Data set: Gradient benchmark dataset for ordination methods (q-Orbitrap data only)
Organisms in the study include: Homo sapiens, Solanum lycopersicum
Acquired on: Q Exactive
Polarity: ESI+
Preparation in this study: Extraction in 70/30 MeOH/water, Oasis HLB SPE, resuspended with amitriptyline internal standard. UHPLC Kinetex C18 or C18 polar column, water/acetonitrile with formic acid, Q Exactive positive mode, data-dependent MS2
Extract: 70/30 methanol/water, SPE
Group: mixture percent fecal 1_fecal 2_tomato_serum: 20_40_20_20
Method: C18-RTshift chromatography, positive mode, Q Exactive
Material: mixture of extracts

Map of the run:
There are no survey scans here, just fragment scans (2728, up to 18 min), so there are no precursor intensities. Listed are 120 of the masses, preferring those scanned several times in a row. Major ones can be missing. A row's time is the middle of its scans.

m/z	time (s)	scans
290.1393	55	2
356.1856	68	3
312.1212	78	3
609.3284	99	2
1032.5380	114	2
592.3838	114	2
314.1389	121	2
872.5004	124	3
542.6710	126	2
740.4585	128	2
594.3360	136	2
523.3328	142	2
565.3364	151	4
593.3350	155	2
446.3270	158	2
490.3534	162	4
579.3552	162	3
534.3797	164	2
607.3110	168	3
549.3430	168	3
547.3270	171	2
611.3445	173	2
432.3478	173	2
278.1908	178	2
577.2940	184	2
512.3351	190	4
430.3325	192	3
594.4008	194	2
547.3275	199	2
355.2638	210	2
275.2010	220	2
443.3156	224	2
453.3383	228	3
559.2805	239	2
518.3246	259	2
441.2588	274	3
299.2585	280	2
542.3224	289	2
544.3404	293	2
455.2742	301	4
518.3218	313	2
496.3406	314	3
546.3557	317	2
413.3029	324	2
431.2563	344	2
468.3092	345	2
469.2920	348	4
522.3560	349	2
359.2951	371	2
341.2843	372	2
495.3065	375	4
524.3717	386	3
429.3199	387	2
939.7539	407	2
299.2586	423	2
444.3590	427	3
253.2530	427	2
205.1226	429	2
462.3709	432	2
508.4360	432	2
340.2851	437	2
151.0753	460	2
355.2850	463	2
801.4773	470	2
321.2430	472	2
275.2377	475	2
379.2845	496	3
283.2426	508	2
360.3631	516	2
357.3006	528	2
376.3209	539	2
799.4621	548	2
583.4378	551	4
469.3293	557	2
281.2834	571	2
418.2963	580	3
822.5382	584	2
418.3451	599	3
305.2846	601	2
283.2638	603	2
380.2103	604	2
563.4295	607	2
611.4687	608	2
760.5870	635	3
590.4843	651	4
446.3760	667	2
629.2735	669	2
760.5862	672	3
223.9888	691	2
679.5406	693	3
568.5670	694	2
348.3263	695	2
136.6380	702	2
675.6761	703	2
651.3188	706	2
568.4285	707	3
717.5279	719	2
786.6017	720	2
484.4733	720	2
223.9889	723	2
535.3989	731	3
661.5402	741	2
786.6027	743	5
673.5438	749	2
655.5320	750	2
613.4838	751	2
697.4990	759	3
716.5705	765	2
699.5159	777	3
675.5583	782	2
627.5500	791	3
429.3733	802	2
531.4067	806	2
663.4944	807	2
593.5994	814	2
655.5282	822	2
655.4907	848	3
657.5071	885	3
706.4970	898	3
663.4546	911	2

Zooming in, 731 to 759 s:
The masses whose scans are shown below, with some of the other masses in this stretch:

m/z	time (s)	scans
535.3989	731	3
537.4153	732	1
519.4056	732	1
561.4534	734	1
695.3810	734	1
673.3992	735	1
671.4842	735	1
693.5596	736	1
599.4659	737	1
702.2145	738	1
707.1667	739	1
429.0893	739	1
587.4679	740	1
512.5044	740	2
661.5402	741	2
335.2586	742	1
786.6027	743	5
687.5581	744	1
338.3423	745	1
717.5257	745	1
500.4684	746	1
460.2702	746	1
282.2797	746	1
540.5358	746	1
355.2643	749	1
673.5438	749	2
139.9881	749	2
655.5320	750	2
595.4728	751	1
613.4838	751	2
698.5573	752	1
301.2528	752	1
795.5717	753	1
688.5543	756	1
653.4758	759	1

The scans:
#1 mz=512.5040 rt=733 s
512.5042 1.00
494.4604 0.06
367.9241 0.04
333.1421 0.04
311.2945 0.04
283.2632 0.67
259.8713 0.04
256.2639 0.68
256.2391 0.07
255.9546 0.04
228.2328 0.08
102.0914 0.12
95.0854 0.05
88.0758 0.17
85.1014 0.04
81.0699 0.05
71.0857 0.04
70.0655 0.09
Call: Ion formula C32H66NO3+; adduct and structure open. Estimated probability 0.99.
Peak formulas, by exact mass: 512.5042 precursor; 311.2945 C20H39O2+; 283.2632 C18H35O2+; 256.2639 C16H34NO+; 228.2328 C14H30NO+; 102.0914 C5H12NO+; 95.0854 C7H11+; 88.0758 C4H10NO+; 85.1014 C6H13+; 81.0699 C6H9+; 71.0857 C5H11+; 70.0655 C4H8N+

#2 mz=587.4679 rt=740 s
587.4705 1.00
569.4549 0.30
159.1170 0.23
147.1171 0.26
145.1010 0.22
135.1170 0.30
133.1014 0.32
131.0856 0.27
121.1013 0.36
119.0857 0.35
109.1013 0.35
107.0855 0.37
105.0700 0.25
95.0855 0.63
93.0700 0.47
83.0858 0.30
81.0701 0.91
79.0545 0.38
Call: C37H63O5+; most likely C37H62O5 as [M+H]+. No structure assigned. Estimated probability 0.87.
Peak formulas, by exact mass: 587.4705 precursor; 569.4549 C37H61O4+ (loss of H2O); 159.1170 C12H15+; 147.1171 C11H15+; 145.1010 C11H13+; 131.0856 C10H11+; 119.0857 C9H11+; 109.1013 C8H13+; 107.0855 C8H11+; 105.0700 C8H9+; 95.0855 C7H11+; 93.0700 C7H9+; 83.0858 C6H11+; 81.0701 C6H9+; 79.0545 C6H7+

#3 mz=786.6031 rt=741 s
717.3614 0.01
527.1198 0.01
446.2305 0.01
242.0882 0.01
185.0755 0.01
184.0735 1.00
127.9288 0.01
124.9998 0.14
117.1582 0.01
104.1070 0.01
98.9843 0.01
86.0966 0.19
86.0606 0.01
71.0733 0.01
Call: Level 3: PC 36:2 | C44H84NO8P | [M+H]+.
Peak formulas, by exact mass: 184.0735 C5H15NO4P+; 124.9998 C2H6O4P+; 86.0966 C5H12N+

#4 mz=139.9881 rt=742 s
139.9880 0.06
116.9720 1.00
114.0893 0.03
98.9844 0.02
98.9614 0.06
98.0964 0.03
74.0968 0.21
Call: Likely inorganic or metal-containing ion. This scan alone may not settle the call. Estimated probability 0.78.

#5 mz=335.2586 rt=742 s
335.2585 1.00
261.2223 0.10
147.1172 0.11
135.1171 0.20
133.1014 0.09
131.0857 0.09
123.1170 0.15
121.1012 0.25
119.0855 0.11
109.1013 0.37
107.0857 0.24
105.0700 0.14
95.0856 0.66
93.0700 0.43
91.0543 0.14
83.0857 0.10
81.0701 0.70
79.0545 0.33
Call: Ion formula C21H35O3+; adduct and structure open. Estimated probability 1.00.
Peak formulas, by exact mass: 335.2585 precursor; 261.2223 C18H29O+ (loss of C3H6O2); 147.1172 C11H15+ (loss of C10H20O3); 131.0857 C10H11+; 123.1170 C9H15+; 119.0855 C9H11+; 109.1013 C8H13+; 107.0857 C8H11+; 105.0700 C8H9+; 95.0856 C7H11+; 93.0700 C7H9+; 91.0543 C7H7+; 83.0857 C6H11+; 81.0701 C6H9+; 79.0545 C6H7+

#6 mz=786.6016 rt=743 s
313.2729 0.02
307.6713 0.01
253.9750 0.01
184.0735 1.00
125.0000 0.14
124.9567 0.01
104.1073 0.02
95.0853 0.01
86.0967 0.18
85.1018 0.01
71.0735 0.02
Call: PC 36:2, C44H84NO8P, [M+H]+; phosphatidylcholine by its class-specific fragments.
Peak formulas, by exact mass: 184.0735 C5H15NO4P+; 125.0000 C2H6O4P+; 86.0967 C5H12N+

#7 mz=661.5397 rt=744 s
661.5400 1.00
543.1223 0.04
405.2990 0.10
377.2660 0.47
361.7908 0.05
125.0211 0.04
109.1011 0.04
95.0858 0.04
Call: Small ions: 109.1011 C8H13+, 95.0858 C7H11+. Ranked ion formulas (unconfirmed): C39H74NaO6+ 0.11.

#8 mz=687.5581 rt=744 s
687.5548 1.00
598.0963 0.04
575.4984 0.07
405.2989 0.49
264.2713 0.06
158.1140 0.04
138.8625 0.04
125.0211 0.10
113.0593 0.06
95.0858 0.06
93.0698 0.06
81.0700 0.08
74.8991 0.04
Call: Best ion formula, uncertain: C43H75O6+. Estimated probability 0.76.
Peak formulas, by exact mass: 687.5548 precursor; 405.2989 C25H41O4+; 113.0593 C6H9O2+; 95.0858 C7H11+; 93.0698 C7H9+; 81.0700 C6H9+

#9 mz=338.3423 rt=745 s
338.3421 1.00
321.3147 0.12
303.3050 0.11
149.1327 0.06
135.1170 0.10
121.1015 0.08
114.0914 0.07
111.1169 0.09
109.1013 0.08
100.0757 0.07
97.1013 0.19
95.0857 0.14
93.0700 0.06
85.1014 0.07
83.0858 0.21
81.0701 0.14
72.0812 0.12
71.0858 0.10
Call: C22H44NO+; most likely C22H43NO as [M+H]+. No structure assigned. Estimated probability 0.97.
Peak formulas, by exact mass: 338.3421 precursor; 321.3147 C22H41O+ (loss of NH3); 303.3050 C22H39+ (loss of H2O + NH3); 149.1327 C11H17+; 114.0914 C6H12NO+; 111.1169 C8H15+; 109.1013 C8H13+; 100.0757 C5H10NO+; 97.1013 C7H13+; 95.0857 C7H11+; 93.0700 C7H9+; 85.1014 C6H13+; 83.0858 C6H11+; 81.0701 C6H9+; 72.0812 C4H10N+; 71.0858 C5H11+

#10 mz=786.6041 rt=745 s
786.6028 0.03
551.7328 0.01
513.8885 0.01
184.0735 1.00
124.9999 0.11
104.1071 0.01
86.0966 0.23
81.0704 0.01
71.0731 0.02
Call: [M+H]+ of PC 36:2, C44H84NO8P (rule-based lipid annotation).
Peak formulas, by exact mass: 786.6028 precursor; 184.0735 C5H15NO4P+; 124.9999 C2H6O4P+; 86.0966 C5H12N+

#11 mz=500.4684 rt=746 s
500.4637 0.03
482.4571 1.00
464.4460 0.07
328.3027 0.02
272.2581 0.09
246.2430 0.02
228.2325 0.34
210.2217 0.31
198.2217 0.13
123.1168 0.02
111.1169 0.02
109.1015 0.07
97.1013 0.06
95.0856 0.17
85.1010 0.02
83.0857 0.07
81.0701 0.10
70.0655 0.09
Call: Tentatively the lipid Cer 30:0;O3 (C30H61NO4, [M+H]+). Estimated probability 0.50.
Peak formulas, by exact mass: 500.4637 precursor; 482.4571 C30H60NO3+ (loss of H2O); 464.4460 C30H58NO2+ (loss of 2 H2O); 272.2581 C16H34NO2+; 228.2325 C14H30NO+; 210.2217 C14H28N+; 198.2217 C13H28N+; 109.1015 C8H13+; 97.1013 C7H13+; 95.0856 C7H11+; 83.0857 C6H11+; 81.0701 C6H9+; 70.0655 C4H8N+

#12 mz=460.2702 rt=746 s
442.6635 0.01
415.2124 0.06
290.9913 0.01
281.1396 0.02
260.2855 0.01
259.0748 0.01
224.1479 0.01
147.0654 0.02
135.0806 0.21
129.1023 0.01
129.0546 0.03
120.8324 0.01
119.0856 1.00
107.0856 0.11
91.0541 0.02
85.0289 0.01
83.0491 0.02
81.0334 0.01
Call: Ranked ion formulas (unconfirmed): C26H38NO6+ 0.85. Assuming C26H38NO6+: peaks explained: 415.2124 C24H31O6+, 135.0806 C9H11O+, 119.0856 C9H11+, 107.0856 C8H11+. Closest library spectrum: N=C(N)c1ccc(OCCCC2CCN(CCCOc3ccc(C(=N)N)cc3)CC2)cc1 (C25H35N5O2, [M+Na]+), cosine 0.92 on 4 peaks; too weak to name it.

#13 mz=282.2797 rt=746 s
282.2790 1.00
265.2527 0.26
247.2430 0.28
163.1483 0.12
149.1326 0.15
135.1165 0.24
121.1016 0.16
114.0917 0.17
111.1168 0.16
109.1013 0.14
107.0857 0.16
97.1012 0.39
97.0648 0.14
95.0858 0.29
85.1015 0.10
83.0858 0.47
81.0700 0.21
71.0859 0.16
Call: Tentatively the lipid FA 18:1 amide (C18H35NO, [M+H]+). Estimated probability 0.52.
Peak formulas, by exact mass: 282.2790 precursor; 265.2527 C18H33O+ (loss of NH3); 247.2430 C18H31+ (loss of H2O + NH3); 149.1326 C11H17+; 114.0917 C6H12NO+ (loss of C12H24); 111.1168 C8H15+ (loss of C10H21NO); 109.1013 C8H13+ (loss of C10H23NO); 107.0857 C8H11+; 97.1012 C7H13+ (loss of C11H23NO); 97.0648 C6H9O+ (loss of C12H27N); 95.0858 C7H11+ (loss of C11H25NO); 85.1015 C6H13+ (loss of C12H23NO); 83.0858 C6H11+ (loss of C12H25NO); 81.0700 C6H9+; 71.0859 C5H11+

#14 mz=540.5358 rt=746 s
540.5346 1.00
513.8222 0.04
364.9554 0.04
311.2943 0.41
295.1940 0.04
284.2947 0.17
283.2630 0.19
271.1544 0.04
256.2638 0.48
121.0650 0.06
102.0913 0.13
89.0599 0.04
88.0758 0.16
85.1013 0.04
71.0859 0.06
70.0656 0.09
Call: Ion formula C34H70NO3+; adduct and structure open. Estimated probability 0.99.
Peak formulas, by exact mass: 540.5346 precursor; 311.2943 C20H39O2+; 284.2947 C18H38NO+; 283.2630 C18H35O2+; 256.2638 C16H34NO+; 121.0650 C8H9O+; 102.0913 C5H12NO+; 88.0758 C4H10NO+; 85.1013 C6H13+; 71.0859 C5H11+; 70.0656 C4H8N+

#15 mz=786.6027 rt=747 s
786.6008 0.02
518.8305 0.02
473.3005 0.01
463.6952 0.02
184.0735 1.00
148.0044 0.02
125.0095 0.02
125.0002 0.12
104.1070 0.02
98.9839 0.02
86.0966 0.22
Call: Lipid: PC 36:2 (C44H84NO8P, [M+H]+).
Peak formulas, by exact mass: 786.6008 precursor; 184.0735 C5H15NO4P+; 125.0002 C2H6O4P+; 86.0966 C5H12N+

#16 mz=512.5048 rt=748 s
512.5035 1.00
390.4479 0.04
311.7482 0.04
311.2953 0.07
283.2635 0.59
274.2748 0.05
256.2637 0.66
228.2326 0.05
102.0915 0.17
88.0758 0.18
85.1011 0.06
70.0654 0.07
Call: Ion formula C32H66NO3+; adduct and structure open. Estimated probability 0.99.
Peak formulas, by exact mass: 512.5035 precursor; 311.2953 C20H39O2+; 283.2635 C18H35O2+; 274.2748 C16H36NO2+; 256.2637 C16H34NO+; 228.2326 C14H30NO+; 102.0915 C5H12NO+; 88.0758 C4H10NO+; 85.1011 C6H13+; 70.0654 C4H8N+

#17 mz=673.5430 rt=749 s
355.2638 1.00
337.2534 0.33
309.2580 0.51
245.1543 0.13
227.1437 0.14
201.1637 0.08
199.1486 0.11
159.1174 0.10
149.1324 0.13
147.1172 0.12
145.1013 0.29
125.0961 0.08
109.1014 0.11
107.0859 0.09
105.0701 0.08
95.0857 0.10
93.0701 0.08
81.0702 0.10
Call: C42H73O6+; most likely C42H72O6 as [M+H]+. No structure assigned. Estimated probability 0.77. Likely class: Steroids and steroid derivatives.
Peak formulas, by exact mass: 355.2638 C24H35O2+; 337.2534 C24H33O+; 309.2580 C23H33+; 245.1543 C16H21O2+; 227.1437 C16H19O+; 201.1637 C15H21+; 199.1486 C15H19+; 159.1174 C12H15+; 149.1324 C11H17+; 147.1172 C11H15+; 145.1013 C11H13+; 125.0961 C8H13O+; 109.1014 C8H13+; 107.0859 C8H11+; 105.0701 C8H9+; 95.0857 C7H11+; 93.0701 C7H9+; 81.0702 C6H9+
Possible structures for C42H72O6 [M+H]+ (probability): CCCCCCC(O)CCCCCCCCCCC(=O)OC1CCC2(C)C(CCC3C2CC(=O)C2(C)C(C(C)CCC(=O)O)CCC32)C1 (in silico) 0.09; CCCCCCCCC=CCCCCCCCC(=O)OC1CCC2(C)C(C1)CC(O)C1C2CC(O)C2(C)C(C(C)CCC(=O)O)CCC12 0.03; something else 0.88

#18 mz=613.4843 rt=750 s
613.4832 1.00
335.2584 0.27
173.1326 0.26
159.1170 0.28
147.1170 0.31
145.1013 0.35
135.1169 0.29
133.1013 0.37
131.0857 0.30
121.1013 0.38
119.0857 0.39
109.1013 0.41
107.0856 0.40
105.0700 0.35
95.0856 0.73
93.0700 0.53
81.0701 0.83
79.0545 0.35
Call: C39H65O5+; most likely C39H64O5 as [M+H]+. No structure assigned. Estimated probability 0.95. Likely class: Glycerolipids.
Peak formulas, by exact mass: 613.4832 precursor; 335.2584 C21H35O3+; 173.1326 C13H17+; 159.1170 C12H15+; 147.1170 C11H15+; 145.1013 C11H13+; 131.0857 C10H11+; 119.0857 C9H11+; 109.1013 C8H13+; 107.0856 C8H11+; 105.0700 C8H9+; 95.0856 C7H11+; 93.0700 C7H9+; 81.0701 C6H9+; 79.0545 C6H7+

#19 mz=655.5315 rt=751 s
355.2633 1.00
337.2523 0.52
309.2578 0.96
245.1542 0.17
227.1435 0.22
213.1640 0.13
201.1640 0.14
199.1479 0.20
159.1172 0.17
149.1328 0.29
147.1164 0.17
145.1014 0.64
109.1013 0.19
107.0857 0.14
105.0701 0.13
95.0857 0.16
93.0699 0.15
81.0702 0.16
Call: Comes out with scan 17, and the two masses fit one molecule, C42H72O6, as [M+H]+ there and [M+H-H2O]+ here. The ion is then C42H71O5+.
Peak formulas, by exact mass: 355.2633 C24H35O2+; 337.2523 C24H33O+; 309.2578 C23H33+; 245.1542 C16H21O2+; 227.1435 C16H19O+; 213.1640 C16H21+; 201.1640 C15H21+; 199.1479 C15H19+; 159.1172 C12H15+; 149.1328 C11H17+; 147.1164 C11H15+; 145.1014 C11H13+; 109.1013 C8H13+; 107.0857 C8H11+; 105.0701 C8H9+; 95.0857 C7H11+; 93.0699 C7H9+; 81.0702 C6H9+
Possible structures for C42H70O5 [M+H]+ (probability): 12-keto lithocholic acid-oleic acid, CCCCCCCCC=CCCCCCCCC(=O)OC1CCC2(C)C(CCC3C2CC(=O)C2(C)C(C(C)CCC(=O)O)CCC32)C1 (in silico) 0.15; something else 0.85

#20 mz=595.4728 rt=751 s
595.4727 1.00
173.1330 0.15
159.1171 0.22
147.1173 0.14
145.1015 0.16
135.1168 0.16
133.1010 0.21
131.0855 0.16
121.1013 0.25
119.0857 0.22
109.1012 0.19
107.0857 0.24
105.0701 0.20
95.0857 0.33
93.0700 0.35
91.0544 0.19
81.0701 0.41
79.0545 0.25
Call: Elutes with scan 18, and the two masses fit one molecule, C39H64O5, as [M+H]+ there and [M+H-H2O]+ here. The ion is then C39H63O4+.
Peak formulas, by exact mass: 595.4727 precursor; 173.1330 C13H17+; 159.1171 C12H15+; 147.1173 C11H15+; 145.1015 C11H13+; 131.0855 C10H11+; 119.0857 C9H11+; 109.1012 C8H13+; 107.0857 C8H11+; 105.0701 C8H9+; 95.0857 C7H11+; 93.0700 C7H9+; 91.0544 C7H7+; 81.0701 C6H9+; 79.0545 C6H7+

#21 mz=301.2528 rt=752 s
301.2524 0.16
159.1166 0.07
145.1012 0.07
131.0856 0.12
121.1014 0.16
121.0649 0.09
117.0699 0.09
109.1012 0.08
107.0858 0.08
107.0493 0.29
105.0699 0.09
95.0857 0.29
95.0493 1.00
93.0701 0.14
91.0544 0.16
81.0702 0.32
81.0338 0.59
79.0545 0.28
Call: Ion formula C21H33O+; adduct and structure open. Estimated probability 0.99.
Peak formulas, by exact mass: 301.2524 precursor; 159.1166 C12H15+ (loss of C9H18O); 145.1012 C11H13+ (loss of C10H20O); 131.0856 C10H11+ (loss of C11H22O); 121.0649 C8H9O+ (loss of C13H24); 117.0699 C9H9+ (loss of C12H24O); 109.1012 C8H13+ (loss of C13H20O); 107.0858 C8H11+ (loss of C13H22O); 107.0493 C7H7O+ (loss of C14H26); 105.0699 C8H9+ (loss of C13H24O); 95.0857 C7H11+; 95.0493 C6H7O+; 93.0701 C7H9+; 91.0544 C7H7+; 81.0702 C6H9+; 81.0338 C5H5O+; 79.0545 C6H7+
Possible structures (probability): 2-[(1E,8Z,11Z)-heptadeca-1,8,11-trienyl]furan, CCCCCC=CCC=CCCCCCC=Cc1ccco1 as [M+H]+ 0.44; 1,4-Epoxy-16-hydroxyheneicos-1,3,12,14-tetraene, CCCCCC(O)C=CC=CCCCCCCCc1ccco1 as [M+H-H2O]+ 0.09; something else 0.47

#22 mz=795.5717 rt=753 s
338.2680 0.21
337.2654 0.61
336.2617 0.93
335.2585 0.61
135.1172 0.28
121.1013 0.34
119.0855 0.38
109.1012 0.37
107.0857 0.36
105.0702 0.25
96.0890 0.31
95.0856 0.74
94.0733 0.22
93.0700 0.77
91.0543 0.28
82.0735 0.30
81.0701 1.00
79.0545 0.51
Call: Small ions: 119.0855 C9H11+, 109.1012 C8H13+, 107.0857 C8H11+, 105.0702 C8H9+, 95.0856 C7H11+, 93.0700 C7H9+, 91.0543 C7H7+, 81.0701 C6H9+, 79.0545 C6H7+. Often a marker: 91.0543 (benzyl or tropylium); isomers are possible.

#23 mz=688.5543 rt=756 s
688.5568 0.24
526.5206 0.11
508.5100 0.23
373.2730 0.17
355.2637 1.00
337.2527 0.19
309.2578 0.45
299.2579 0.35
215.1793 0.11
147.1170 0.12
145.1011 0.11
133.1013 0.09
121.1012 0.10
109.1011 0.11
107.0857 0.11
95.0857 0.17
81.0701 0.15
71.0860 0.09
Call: Small ions: 147.1170 C11H15+, 145.1011 C11H13+, 109.1011 C8H13+, 107.0857 C8H11+, 95.0857 C7H11+, 81.0701 C6H9+, 71.0860 C5H11+. Ranked ion formulas (unconfirmed): C42H74NO6+ 0.40.

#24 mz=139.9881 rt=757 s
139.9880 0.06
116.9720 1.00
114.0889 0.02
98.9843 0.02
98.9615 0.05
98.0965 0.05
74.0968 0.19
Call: Likely inorganic or metal-containing ion. This scan alone may not settle the call. Estimated probability 0.78.

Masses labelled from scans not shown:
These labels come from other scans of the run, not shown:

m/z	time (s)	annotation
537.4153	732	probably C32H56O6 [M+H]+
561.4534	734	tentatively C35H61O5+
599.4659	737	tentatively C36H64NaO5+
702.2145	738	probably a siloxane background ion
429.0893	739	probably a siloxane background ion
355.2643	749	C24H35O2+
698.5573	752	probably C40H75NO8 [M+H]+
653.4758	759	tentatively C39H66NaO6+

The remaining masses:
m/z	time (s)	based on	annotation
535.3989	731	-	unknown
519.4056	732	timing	probably [M+H-H2O]+ of the molecule that gives 537.4153 (C32H56O6)
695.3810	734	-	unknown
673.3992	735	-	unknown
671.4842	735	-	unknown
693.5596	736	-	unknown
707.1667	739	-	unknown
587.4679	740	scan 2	probably C37H62O5 [M+H]+
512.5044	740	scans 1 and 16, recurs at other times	C32H66NO3+ (perhaps background, or a peak's tail)
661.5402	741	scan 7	unknown
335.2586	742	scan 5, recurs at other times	C21H35O3+ (perhaps background, or a peak's tail)
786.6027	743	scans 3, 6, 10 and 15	PC 36:2, C44H84NO8P [M+H]+
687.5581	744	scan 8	tentatively C43H75O6+
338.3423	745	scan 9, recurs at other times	probably C22H43NO [M+H]+ (perhaps background, or a peak's tail)
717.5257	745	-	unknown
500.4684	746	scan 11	tentatively Cer 30:0;O3, C30H61NO4 [M+H]+
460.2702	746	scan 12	unknown
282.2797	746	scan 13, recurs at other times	tentatively FA 18:1 amide, C18H35NO [M+H]+, usually a lab contaminant (perhaps background, or a peak's tail)
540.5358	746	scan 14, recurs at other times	C34H70NO3+ (perhaps background, or a peak's tail)
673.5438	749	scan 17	probably C42H72O6 [M+H]+
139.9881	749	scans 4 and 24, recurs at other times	probably an inorganic or metal-containing ion (perhaps background, or a peak's tail)
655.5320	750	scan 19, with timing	probably [M+H-H2O]+ of the molecule that gives 673.5438 (C42H72O6)
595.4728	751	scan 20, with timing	probably [M+H-H2O]+ of the molecule that gives 613.4838 (C39H64O5)
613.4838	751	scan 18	probably C39H64O5 [M+H]+
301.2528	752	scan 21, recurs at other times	C21H33O+ (perhaps background, or a peak's tail)
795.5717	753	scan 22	unknown
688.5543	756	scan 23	unknown

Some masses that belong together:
- At 732 s, 2 masses probably come from one molecule, C32H56O6: 537.4153 [M+H]+ and 519.4056 [M+H-H2O]+.
- At 749 s, 2 masses probably come from one molecule, C42H72O6: 673.5438 [M+H]+ and 655.5320 [M+H-H2O]+.
- At 751 s, 2 masses probably come from one molecule, C39H64O5: 613.4838 [M+H]+ and 595.4728 [M+H-H2O]+.